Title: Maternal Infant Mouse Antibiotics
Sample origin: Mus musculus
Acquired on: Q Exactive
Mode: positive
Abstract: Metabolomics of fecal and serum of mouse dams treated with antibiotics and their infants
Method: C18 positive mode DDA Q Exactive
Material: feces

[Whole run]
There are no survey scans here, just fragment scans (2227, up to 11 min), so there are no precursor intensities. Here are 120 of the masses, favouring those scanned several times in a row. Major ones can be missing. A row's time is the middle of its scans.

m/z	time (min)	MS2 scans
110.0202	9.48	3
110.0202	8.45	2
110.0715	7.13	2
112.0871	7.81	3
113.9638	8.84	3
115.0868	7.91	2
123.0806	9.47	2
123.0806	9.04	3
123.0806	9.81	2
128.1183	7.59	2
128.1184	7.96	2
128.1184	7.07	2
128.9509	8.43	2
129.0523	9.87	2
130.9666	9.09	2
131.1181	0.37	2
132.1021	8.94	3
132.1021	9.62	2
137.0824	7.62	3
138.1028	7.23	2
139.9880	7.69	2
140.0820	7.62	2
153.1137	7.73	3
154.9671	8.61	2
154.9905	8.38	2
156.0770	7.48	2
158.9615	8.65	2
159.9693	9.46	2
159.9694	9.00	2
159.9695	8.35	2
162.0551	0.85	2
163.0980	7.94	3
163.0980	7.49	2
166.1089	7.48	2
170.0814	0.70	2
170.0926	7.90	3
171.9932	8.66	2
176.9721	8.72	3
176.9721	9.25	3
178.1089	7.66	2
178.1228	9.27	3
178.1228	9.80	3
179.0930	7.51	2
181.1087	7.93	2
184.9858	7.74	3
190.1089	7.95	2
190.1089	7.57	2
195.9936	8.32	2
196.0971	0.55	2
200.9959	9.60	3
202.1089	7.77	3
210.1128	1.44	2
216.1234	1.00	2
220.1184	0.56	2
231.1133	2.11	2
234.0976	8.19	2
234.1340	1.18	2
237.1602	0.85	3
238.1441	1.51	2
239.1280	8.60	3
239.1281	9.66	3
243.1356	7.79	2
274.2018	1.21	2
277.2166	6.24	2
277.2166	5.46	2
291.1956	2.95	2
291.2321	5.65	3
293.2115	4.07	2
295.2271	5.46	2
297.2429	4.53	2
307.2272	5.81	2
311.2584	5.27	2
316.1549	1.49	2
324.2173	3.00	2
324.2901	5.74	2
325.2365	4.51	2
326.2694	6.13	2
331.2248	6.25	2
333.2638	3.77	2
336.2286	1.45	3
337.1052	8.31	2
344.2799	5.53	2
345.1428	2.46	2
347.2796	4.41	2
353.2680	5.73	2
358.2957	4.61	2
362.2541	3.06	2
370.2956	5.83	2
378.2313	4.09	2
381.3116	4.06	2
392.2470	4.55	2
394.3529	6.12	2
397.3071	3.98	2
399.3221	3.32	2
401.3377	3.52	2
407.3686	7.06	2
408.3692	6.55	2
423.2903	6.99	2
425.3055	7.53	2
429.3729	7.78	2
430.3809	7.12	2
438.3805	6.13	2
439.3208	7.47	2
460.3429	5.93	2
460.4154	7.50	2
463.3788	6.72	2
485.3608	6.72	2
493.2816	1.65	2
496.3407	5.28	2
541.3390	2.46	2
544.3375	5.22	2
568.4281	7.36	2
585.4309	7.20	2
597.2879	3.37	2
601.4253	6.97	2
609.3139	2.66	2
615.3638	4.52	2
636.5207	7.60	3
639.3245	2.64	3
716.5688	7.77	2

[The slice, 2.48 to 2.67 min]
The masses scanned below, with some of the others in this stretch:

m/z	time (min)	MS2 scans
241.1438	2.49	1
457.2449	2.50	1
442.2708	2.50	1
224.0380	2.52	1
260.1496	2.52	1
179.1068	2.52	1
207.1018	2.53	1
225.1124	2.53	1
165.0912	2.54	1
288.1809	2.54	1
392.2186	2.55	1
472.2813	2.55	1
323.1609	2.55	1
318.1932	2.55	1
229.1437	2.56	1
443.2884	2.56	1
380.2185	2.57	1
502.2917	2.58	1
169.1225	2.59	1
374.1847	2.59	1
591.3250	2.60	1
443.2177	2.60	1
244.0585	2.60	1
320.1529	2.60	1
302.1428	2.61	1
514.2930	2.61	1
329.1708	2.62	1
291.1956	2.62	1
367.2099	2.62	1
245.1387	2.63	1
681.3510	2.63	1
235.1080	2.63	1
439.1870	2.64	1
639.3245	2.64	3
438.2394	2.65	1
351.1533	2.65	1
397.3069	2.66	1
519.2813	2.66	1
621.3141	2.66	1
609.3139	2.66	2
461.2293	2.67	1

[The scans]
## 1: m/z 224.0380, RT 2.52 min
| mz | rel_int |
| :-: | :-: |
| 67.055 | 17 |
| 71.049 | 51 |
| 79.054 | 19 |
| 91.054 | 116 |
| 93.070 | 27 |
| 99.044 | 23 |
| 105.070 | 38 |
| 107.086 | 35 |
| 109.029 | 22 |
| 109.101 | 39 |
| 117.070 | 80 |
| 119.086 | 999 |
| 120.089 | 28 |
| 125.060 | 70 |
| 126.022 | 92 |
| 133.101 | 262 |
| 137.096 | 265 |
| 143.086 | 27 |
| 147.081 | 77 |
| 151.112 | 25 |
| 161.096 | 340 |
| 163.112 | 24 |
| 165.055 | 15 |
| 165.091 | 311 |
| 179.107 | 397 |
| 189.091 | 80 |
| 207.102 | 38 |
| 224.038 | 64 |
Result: By mass alone: 125.060 C7H9O2+, 117.070 C9H9+, 91.054 C7H7+, 71.049 C4H7O+.

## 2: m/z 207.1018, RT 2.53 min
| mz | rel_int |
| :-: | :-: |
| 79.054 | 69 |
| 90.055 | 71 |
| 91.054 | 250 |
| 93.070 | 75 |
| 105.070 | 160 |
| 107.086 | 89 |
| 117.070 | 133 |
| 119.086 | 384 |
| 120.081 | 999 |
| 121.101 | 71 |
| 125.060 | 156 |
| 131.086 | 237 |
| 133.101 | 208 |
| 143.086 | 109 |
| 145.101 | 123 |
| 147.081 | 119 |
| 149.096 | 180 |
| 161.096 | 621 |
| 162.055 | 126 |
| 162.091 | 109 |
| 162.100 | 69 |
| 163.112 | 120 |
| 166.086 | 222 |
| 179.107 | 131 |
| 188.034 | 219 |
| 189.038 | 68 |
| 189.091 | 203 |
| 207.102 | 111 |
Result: Precursor loses H2O to 189.091, CO to 179.107, CO2 to 163.112, CH2O2 to 161.096. By mass alone: 166.086 C9H12NO2+, 163.112 C11H15O+, 149.096 C10H13O+, 145.101 C11H13+, 143.086 C11H11+, 131.086 C10H11+, 125.060 C7H9O2+, 119.086 C9H11+, 117.070 C9H9+, 107.086 C8H11+, 105.070 C8H9+, 93.070 C7H9+, 91.054 C7H7+, 79.054 C6H7+.

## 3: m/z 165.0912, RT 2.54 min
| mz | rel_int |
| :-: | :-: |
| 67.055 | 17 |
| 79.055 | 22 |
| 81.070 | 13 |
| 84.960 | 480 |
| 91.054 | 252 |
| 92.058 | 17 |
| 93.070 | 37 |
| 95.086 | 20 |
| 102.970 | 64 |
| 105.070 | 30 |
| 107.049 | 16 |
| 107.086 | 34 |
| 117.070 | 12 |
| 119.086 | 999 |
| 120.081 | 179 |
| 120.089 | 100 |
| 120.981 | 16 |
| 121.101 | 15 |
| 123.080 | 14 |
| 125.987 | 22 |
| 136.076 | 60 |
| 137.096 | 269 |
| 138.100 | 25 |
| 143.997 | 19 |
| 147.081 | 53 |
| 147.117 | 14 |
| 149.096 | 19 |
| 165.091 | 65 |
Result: Precursor loses CO to 137.096, CH2O2 to 119.086. By mass alone: 137.096 C9H13O+, 136.076 C8H10NO+, 120.081 C8H10N+, 119.086 C9H11+, 91.054 C7H7+.

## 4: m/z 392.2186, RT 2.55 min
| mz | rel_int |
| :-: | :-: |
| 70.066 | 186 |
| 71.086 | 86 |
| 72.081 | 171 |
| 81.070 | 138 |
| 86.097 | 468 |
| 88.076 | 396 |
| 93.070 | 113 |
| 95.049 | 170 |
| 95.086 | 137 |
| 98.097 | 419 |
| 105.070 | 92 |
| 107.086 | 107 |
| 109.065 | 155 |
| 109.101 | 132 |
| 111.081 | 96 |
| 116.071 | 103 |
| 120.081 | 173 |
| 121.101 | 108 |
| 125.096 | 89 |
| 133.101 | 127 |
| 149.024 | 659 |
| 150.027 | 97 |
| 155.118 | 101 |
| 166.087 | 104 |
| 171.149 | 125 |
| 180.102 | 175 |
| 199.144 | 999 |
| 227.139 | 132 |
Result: Best ion formula, uncertain: C20H30N3O5+. Estimated probability 0.56.
Assigned peaks:
- 70.066: C4H8N+
- 71.086: C5H11+
- 72.081: C4H10N+
- 81.070: C6H9+
- 86.097: C5H12N+
- 88.076: C4H10NO+
- 93.070: C7H9+
- 95.049: C6H7O+
- 95.086: C7H11+
- 98.097: C6H12N+
- 105.070: C8H9+
- 107.086: C8H11+
- 109.065: C7H9O+
- 109.101: C8H13+
- 111.081: C7H11O+
- 116.071: C5H10NO2+
- 120.081: C8H10N+
- 125.096: C8H13O+
- 149.024: C8H5O3+
- 155.118: C8H15N2O+
- 166.087: C9H12NO2+
- 171.149: C9H19N2O+
- 180.102: C10H14NO2+
- 199.144: C10H19N2O2+ (loss of C10H11NO3)
- 227.139: C11H19N2O3+ (loss of C9H11NO2)

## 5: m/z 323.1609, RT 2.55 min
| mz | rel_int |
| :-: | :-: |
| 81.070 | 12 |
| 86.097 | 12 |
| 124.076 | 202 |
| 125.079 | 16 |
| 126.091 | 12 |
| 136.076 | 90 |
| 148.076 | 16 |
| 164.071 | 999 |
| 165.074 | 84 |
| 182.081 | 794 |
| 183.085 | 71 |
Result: Best ion formula, uncertain: C16H23N2O5+. Estimated probability 0.51.
Assigned peaks:
- 124.076: C7H10NO+ (loss of C9H13NO4)
- 136.076: C8H10NO+ (loss of C8H13NO4)
- 164.071: C9H10NO2+ (loss of C7H13NO3)
- 182.081: C9H12NO3+ (loss of C7H11NO2)

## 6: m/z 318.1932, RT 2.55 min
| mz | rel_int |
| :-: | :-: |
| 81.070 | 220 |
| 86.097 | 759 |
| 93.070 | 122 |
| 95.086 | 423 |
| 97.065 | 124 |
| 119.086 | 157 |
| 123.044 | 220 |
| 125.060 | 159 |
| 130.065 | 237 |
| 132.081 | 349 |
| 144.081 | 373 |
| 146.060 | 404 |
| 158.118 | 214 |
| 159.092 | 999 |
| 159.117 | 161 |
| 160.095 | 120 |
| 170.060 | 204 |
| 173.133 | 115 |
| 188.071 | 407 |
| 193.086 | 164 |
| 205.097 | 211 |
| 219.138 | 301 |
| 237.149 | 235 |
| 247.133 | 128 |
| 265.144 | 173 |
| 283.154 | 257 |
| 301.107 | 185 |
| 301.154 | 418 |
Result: By mass alone: 173.133 C13H17+, 159.117 C12H15+, 159.092 C10H11N2+, 158.118 C8H16NO2+, 144.081 C10H10N+, 132.081 C9H10N+, 130.065 C9H8N+, 125.060 C7H9O2+, 119.086 C9H11+, 97.065 C6H9O+, 95.086 C7H11+, 93.070 C7H9+, 86.097 C5H12N+, 81.070 C6H9+.

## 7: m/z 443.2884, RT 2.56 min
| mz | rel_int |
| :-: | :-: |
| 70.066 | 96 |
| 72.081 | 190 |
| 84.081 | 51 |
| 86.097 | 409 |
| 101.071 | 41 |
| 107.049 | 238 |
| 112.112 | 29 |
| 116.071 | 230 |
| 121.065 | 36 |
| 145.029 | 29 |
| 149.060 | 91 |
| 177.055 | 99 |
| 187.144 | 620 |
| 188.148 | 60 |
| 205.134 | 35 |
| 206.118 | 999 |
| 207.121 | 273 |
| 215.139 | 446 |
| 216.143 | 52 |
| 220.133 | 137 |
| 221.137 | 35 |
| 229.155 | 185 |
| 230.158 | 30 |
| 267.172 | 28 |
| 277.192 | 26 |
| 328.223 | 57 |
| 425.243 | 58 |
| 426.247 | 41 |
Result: C21H39N4O6+; most likely C21H38N4O6 as [M+H]+. No structure assigned. Estimated probability 0.80.
Assigned peaks:
- 70.066: C4H8N+
- 72.081: C4H10N+
- 84.081: C5H10N+
- 86.097: C5H12N+
- 101.071: C4H9N2O+
- 107.049: C7H7O+
- 116.071: C5H10NO2+
- 149.060: C9H9O2+
- 177.055: C10H9O3+
- 187.144: C9H19N2O2+
- 206.118: C12H16NO2+
- 215.139: C10H19N2O3+
- 220.133: C13H18NO2+
- 229.155: C11H21N2O3+
- 328.223: C16H30N3O4+ (loss of C5H9NO2)

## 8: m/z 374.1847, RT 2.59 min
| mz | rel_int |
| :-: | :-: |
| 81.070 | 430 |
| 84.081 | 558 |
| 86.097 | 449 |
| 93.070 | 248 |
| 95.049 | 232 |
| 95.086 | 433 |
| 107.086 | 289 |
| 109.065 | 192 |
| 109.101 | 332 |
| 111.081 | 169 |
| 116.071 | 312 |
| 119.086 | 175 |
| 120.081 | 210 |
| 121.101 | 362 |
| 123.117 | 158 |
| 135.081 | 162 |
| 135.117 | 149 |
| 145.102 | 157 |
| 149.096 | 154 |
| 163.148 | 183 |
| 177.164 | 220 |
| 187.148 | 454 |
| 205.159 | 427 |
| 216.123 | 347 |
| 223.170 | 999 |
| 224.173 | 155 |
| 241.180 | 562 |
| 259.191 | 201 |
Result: By mass alone: 163.148 C12H19+, 149.096 C10H13O+, 145.102 C11H13+, 135.081 C9H11O+, 123.117 C9H15+, 120.081 C8H10N+, 119.086 C9H11+, 116.071 C5H10NO2+, 111.081 C7H11O+, 109.101 C8H13+, 109.065 C7H9O+, 107.086 C8H11+, 95.086 C7H11+, 95.049 C6H7O+, 93.070 C7H9+, 86.097 C5H12N+, 84.081 C5H10N+, 81.070 C6H9+.

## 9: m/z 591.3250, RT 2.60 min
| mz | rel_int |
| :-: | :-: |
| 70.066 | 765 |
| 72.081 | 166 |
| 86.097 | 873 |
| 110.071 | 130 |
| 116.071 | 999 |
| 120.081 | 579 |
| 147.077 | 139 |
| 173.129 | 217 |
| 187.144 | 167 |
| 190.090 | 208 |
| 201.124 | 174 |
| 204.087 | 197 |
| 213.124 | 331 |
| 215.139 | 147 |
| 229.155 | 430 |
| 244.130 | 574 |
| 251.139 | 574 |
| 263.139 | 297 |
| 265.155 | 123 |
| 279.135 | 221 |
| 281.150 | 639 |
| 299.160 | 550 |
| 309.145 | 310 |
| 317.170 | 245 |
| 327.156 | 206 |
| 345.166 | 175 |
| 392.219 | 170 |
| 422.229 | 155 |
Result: C26H47N4O11+; most likely C26H46N4O11 as [M+H]+. No structure assigned. Estimated probability 0.73.
Assigned peaks:
- 70.066: C4H8N+
- 72.081: C4H10N+
- 86.097: C5H12N+
- 110.071: C5H8N3+
- 116.071: C5H10NO2+
- 120.081: C8H10N+
- 147.077: C5H11N2O3+
- 173.129: C8H17N2O2+
- 187.144: C9H19N2O2+
- 201.124: C9H17N2O3+
- 204.087: C8H14NO5+
- 213.124: C10H17N2O3+
- 215.139: C10H19N2O3+
- 229.155: C11H21N2O3+
- 244.130: C10H18N3O4+
- 251.139: C13H19N2O3+
- 263.139: C14H19N2O3+
- 265.155: C14H21N2O3+
- 279.135: C14H19N2O4+
- 281.150: C14H21N2O4+
- 299.160: C14H23N2O5+
- 309.145: C15H21N2O5+
- 317.170: C14H25N2O6+
- 327.156: C15H23N2O6+
- 345.166: C15H25N2O7+
- 392.219: C22H32O6+•

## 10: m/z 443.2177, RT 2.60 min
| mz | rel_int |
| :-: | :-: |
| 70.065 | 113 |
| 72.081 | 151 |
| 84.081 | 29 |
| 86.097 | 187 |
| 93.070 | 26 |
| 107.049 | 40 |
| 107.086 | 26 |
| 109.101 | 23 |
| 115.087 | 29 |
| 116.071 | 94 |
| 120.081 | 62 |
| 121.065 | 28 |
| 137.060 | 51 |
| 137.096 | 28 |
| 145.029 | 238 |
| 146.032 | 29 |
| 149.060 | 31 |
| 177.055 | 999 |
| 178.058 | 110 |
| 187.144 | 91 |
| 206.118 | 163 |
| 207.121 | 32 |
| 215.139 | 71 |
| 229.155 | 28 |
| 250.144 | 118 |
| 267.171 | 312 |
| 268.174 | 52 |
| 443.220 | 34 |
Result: The ion is C24H31N2O6+. Estimated probability 0.98. Likely class: Cinnamic acids and derivatives.
Assigned peaks:
- 70.065: C4H8N+
- 72.081: C4H10N+
- 86.097: C5H12N+
- 116.071: C5H10NO2+
- 120.081: C8H10N+
- 137.060: C8H9O2+
- 145.029: C9H5O2+
- 177.055: C10H9O3+
- 187.144: C9H19N2O2+
- 206.118: C12H16NO2+
- 215.139: C10H19N2O3+
- 250.144: C14H20NO3+ (loss of C10H11NO3)
- 267.171: C14H23N2O3+ (loss of C10H8O3)
- 443.220: C24H31N2O6+ (precursor)

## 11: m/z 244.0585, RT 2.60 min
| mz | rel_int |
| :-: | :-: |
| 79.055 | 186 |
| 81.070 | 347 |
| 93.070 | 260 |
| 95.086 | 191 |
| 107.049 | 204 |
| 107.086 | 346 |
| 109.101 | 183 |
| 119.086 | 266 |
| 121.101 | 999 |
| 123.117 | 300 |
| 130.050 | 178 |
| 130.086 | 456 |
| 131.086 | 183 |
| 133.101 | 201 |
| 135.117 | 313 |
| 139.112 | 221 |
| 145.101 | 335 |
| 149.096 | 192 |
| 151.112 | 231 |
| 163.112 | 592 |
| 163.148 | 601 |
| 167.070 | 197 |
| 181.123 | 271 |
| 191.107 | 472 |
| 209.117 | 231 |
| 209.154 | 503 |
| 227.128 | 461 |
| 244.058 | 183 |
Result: The ion is C11H11NNaO4+. This ion alone may not settle the call. Much of the strong signal is not assigned to this ion.

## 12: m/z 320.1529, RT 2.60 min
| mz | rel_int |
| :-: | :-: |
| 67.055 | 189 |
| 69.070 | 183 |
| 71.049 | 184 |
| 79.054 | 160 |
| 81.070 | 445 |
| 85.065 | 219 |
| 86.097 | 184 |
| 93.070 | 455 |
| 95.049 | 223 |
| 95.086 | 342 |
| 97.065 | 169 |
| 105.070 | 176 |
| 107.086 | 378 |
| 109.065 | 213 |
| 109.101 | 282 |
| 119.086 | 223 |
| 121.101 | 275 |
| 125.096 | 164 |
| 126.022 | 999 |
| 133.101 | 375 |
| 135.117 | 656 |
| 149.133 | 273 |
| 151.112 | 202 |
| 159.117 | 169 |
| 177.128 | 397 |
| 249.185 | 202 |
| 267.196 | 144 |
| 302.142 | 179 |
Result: The ion is C14H26NO5S+. Estimated probability 0.98.
Assigned peaks:
- 67.055: C5H7+
- 69.070: C5H9+
- 71.049: C4H7O+
- 79.054: C6H7+
- 81.070: C6H9+
- 85.065: C5H9O+
- 86.097: C5H12N+
- 93.070: C7H9+
- 95.049: C6H7O+
- 95.086: C7H11+
- 97.065: C6H9O+
- 105.070: C8H9+
- 107.086: C8H11+
- 109.065: C7H9O+
- 109.101: C8H13+
- 119.086: C9H11+
- 125.096: C8H13O+ (loss of C6H13NO4S)
- 126.022: C2H8NO3S+ (loss of C12H18O2)
- 149.133: C11H17+ (loss of C3H9NO5S)
- 151.112: C10H15O+ (loss of C4H11NO4S)
- 159.117: C12H15+
- 177.128: C12H17O+
- 302.142: C14H24NO4S+ (loss of H2O)

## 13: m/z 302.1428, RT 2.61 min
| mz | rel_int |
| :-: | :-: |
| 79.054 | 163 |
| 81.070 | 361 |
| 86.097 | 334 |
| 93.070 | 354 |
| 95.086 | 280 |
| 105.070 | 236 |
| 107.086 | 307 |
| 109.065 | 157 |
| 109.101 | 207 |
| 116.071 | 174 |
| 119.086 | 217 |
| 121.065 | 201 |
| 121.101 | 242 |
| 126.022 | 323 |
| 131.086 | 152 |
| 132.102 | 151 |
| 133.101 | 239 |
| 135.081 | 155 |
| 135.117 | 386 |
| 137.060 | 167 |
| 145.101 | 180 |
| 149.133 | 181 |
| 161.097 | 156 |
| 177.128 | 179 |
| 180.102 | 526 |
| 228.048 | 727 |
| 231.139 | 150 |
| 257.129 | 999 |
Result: Best ion formula, uncertain: C14H24NO4S+. This ion alone may not settle the call. Estimated probability 0.90.
Assigned peaks:
- 79.054: C6H7+
- 81.070: C6H9+
- 86.097: C5H12N+
- 93.070: C7H9+
- 95.086: C7H11+
- 105.070: C8H9+ (loss of C6H15NO4S)
- 107.086: C8H11+ (loss of C6H13NO4S)
- 109.065: C7H9O+ (loss of C7H15NO3S)
- 109.101: C8H13+ (loss of C6H11NO4S)
- 116.071: C5H10NO2+ (loss of C9H14O2S)
- 119.086: C9H11+ (loss of C5H13NO4S)
- 121.065: C8H9O+ (loss of C6H15NO3S)
- 126.022: C2H8NO3S+ (loss of C12H16O)
- 131.086: C10H11+
- 132.102: C6H14NO2+ (loss of C8H10O2S)
- 135.081: C9H11O+ (loss of C5H13NO3S)
- 137.060: C8H9O2+ (loss of C6H15NO2S)
- 145.101: C11H13+
- 149.133: C11H17+ (loss of C3H7NO4S)
- 161.097: C11H13O+
- 177.128: C12H17O+ (loss of C2H7NO3S)
- 180.102: C10H14NO2+ (loss of C4H10O2S)

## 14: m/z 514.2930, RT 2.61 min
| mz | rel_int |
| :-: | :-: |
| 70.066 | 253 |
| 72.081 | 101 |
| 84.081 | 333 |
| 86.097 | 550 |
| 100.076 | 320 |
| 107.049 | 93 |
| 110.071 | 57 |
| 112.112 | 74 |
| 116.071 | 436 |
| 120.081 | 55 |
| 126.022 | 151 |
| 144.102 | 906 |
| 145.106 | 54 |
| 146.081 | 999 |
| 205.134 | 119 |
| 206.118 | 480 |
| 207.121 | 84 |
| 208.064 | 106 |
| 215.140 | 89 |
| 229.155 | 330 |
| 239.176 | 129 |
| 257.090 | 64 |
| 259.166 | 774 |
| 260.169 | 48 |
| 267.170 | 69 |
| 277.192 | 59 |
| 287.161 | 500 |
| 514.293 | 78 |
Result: By mass alone: 146.081 C6H12NO3+, 144.102 C7H14NO2+, 120.081 C8H10N+, 116.071 C5H10NO2+, 112.112 C7H14N+, 110.071 C5H8N3+, 107.049 C7H7O+, 100.076 C5H10NO+, 86.097 C5H12N+, 84.081 C5H10N+, 72.081 C4H10N+, 70.066 C4H8N+.

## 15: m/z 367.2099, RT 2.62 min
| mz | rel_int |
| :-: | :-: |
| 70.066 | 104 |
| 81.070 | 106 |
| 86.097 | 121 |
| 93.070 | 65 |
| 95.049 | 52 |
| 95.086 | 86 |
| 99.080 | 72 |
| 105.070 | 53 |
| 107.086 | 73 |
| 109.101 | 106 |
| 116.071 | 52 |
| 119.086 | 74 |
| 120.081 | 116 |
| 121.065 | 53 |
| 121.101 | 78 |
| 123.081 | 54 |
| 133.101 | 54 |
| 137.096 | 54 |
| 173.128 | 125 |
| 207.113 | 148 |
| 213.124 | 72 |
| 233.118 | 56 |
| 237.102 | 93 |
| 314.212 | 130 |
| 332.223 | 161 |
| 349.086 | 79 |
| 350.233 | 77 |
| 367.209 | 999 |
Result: By mass alone: 173.128 C8H17N2O2+, 137.096 C9H13O+, 123.081 C8H11O+, 121.065 C8H9O+, 120.081 C8H10N+, 119.086 C9H11+, 116.071 C5H10NO2+, 109.101 C8H13+, 107.086 C8H11+, 105.070 C8H9+, 99.080 C6H11O+, 95.086 C7H11+, 95.049 C6H7O+, 93.070 C7H9+, 86.097 C5H12N+, 81.070 C6H9+, 70.066 C4H8N+.

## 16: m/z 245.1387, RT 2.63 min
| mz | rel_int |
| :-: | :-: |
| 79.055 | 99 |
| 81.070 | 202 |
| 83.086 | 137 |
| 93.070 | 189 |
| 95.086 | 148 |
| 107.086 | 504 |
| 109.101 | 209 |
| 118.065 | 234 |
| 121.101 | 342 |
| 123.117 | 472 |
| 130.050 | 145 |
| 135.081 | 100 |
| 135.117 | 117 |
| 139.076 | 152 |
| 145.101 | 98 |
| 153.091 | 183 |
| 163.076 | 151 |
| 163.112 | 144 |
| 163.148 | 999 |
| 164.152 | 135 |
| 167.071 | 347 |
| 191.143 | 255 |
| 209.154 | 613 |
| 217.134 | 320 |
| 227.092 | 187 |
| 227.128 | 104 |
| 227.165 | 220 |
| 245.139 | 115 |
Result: Best ion formula, uncertain: C12H21O5+. Estimated probability 0.74.
Assigned peaks:
- 79.055: C6H7+ (loss of C6H14O5)
- 81.070: C6H9+ (loss of C6H12O5)
- 83.086: C6H11+ (loss of C6H10O5)
- 93.070: C7H9+ (loss of C5H12O5)
- 95.086: C7H11+ (loss of C5H10O5)
- 107.086: C8H11+ (loss of C4H10O5)
- 109.101: C8H13+ (loss of C4H8O5)
- 123.117: C9H15+ (loss of C3H6O5)
- 135.081: C9H11O+
- 139.076: C8H11O2+ (loss of C4H10O3)
- 145.101: C11H13+
- 153.091: C9H13O2+ (loss of C3H8O3)
- 163.076: C10H11O2+
- 163.112: C11H15O+
- 167.071: C9H11O3+
- 227.128: C12H19O4+ (loss of H2O)
- 245.139: C12H21O5+ (precursor)

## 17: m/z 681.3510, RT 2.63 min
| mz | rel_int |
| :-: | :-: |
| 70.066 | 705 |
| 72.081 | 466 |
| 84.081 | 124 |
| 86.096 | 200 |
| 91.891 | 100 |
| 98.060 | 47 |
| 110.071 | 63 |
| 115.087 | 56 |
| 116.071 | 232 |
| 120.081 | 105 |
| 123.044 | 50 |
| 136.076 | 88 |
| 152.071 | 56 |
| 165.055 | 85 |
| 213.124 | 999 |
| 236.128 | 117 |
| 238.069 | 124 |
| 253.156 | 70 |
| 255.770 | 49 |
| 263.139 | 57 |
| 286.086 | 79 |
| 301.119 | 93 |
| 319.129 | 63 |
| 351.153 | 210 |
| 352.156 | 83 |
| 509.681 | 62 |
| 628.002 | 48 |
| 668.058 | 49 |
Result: By mass alone: 152.071 C8H10NO2+, 136.076 C8H10NO+, 120.081 C8H10N+, 116.071 C5H10NO2+, 115.087 C5H11N2O+, 110.071 C5H8N3+, 86.096 C5H12N+, 84.081 C5H10N+, 72.081 C4H10N+, 70.066 C4H8N+.

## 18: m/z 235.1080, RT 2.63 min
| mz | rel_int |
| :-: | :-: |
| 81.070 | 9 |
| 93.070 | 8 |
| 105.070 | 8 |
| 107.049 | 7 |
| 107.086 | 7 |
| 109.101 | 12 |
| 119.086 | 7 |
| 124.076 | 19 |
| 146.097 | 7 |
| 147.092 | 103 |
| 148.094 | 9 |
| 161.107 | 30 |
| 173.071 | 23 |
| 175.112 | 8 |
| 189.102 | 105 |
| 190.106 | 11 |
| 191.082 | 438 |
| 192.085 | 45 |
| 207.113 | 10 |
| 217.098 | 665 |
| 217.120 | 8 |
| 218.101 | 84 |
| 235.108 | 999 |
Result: [M+H]+ of C12H14N2O3; best candidate, uncertain: 4-(2-hydroxyethyl)-6,7-dimethyl-1H-quinoxaline-2,3-dione, Cc1cc2[nH]c(=O)c(=O)n(CCO)c2cc1C. Estimated probability 0.56.
Assigned peaks:
- 147.092: C9H11N2+ (loss of C3H4O3)
- 161.107: C10H13N2+ (loss of C2H2O3)
- 189.102: C11H13N2O+ (loss of CH2O2)
- 191.082: C10H11N2O2+ (loss of C2H4O)
- 217.098: C12H13N2O2+ (loss of H2O)
- 235.108: C12H15N2O3+ (precursor)
Structure candidates for C12H14N2O3 [M+H]+, most likely first:
- 4-(2-hydroxyethyl)-6,7-dimethyl-1H-quinoxaline-2,3-dione, Cc1cc2[nH]c(=O)c(=O)n(CCO)c2cc1C: 56%
- something else: 44%

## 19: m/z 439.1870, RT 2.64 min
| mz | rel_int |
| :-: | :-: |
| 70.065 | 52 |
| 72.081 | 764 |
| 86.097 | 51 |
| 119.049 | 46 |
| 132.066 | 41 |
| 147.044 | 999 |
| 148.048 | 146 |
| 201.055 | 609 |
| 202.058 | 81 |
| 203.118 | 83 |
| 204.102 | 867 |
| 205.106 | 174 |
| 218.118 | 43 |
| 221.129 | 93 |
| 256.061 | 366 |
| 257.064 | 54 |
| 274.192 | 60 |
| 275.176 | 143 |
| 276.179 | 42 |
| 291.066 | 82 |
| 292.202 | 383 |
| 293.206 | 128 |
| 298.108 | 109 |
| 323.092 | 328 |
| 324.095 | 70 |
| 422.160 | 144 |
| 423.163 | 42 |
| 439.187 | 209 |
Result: C24H27N2O6+; most likely C24H26N2O6 as [M+H]+. No structure assigned. Estimated probability 0.79.
Assigned peaks:
- 70.065: C4H8N+
- 72.081: C4H10N+
- 86.097: C5H12N+
- 119.049: C8H7O+
- 132.066: C5H10NO3+
- 147.044: C9H7O2+
- 201.055: C12H9O3+
- 203.118: C12H15N2O+
- 204.102: C12H14NO2+
- 218.118: C13H16NO2+
- 221.129: C12H17N2O2+
- 256.061: C14H10NO4+ (loss of C10H17NO2)
- 275.176: C16H23N2O2+ (loss of C8H4O4)
- 291.066: C18H11O4+ (loss of C6H16N2O2)
- 298.108: C17H16NO4+ (loss of C7H11NO2)
- 323.092: C19H15O5+ (loss of C5H12N2O)
- 422.160: C24H24NO6+ (loss of NH3)
- 439.187: C24H27N2O6+ (precursor)

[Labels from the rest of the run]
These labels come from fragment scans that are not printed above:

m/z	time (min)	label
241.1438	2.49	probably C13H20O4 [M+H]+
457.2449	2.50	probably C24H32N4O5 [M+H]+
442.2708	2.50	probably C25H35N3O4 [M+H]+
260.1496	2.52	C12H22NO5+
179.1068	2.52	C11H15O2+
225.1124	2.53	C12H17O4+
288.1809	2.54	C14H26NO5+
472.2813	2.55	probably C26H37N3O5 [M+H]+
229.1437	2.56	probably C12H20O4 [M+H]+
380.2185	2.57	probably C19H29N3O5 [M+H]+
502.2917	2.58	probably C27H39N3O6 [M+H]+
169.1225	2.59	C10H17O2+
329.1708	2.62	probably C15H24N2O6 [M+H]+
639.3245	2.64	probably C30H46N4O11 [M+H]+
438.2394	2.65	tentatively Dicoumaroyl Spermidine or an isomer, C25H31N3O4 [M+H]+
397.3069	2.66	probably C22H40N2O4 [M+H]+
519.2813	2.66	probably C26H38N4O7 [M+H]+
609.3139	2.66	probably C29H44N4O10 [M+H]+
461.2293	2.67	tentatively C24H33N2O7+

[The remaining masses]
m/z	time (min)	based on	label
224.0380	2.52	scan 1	unknown
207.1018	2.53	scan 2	unknown
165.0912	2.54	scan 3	unknown
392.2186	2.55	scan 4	tentatively C20H30N3O5+
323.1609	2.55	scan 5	tentatively C16H23N2O5+
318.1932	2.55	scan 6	unknown
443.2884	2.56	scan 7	probably C21H38N4O6 [M+H]+
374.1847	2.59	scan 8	unknown
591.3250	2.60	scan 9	probably C26H46N4O11 [M+H]+
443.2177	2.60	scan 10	C24H31N2O6+
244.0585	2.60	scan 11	probably C11H11NNaO4+ (the spectrum may be mixed)
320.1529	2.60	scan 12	C14H26NO5S+
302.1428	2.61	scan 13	tentatively C14H24NO4S+
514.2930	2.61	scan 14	unknown
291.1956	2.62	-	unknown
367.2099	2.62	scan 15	unknown
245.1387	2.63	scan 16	tentatively C12H21O5+
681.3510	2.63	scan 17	unknown
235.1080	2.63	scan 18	tentatively 4-(2-hydroxyethyl)-6,7-dimethyl-1H-quinoxaline-2,3-dione, C12H14N2O3 [M+H]+
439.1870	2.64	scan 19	probably C24H26N2O6 [M+H]+
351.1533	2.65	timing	probably [M+Na]+ of the molecule that gives 329.1708 (C15H24N2O6)
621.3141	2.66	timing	probably [M+H-H2O]+ of the molecule that gives 639.3245 (C30H46N4O11)

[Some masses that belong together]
- At 2.62 min, 2 masses probably come from one molecule, C15H24N2O6: 329.1708 [M+H]+ and 351.1533 [M+Na]+.
- At 2.64 min, 2 masses probably come from one molecule, C30H46N4O11: 639.3245 [M+H]+ and 621.3141 [M+H-H2O]+.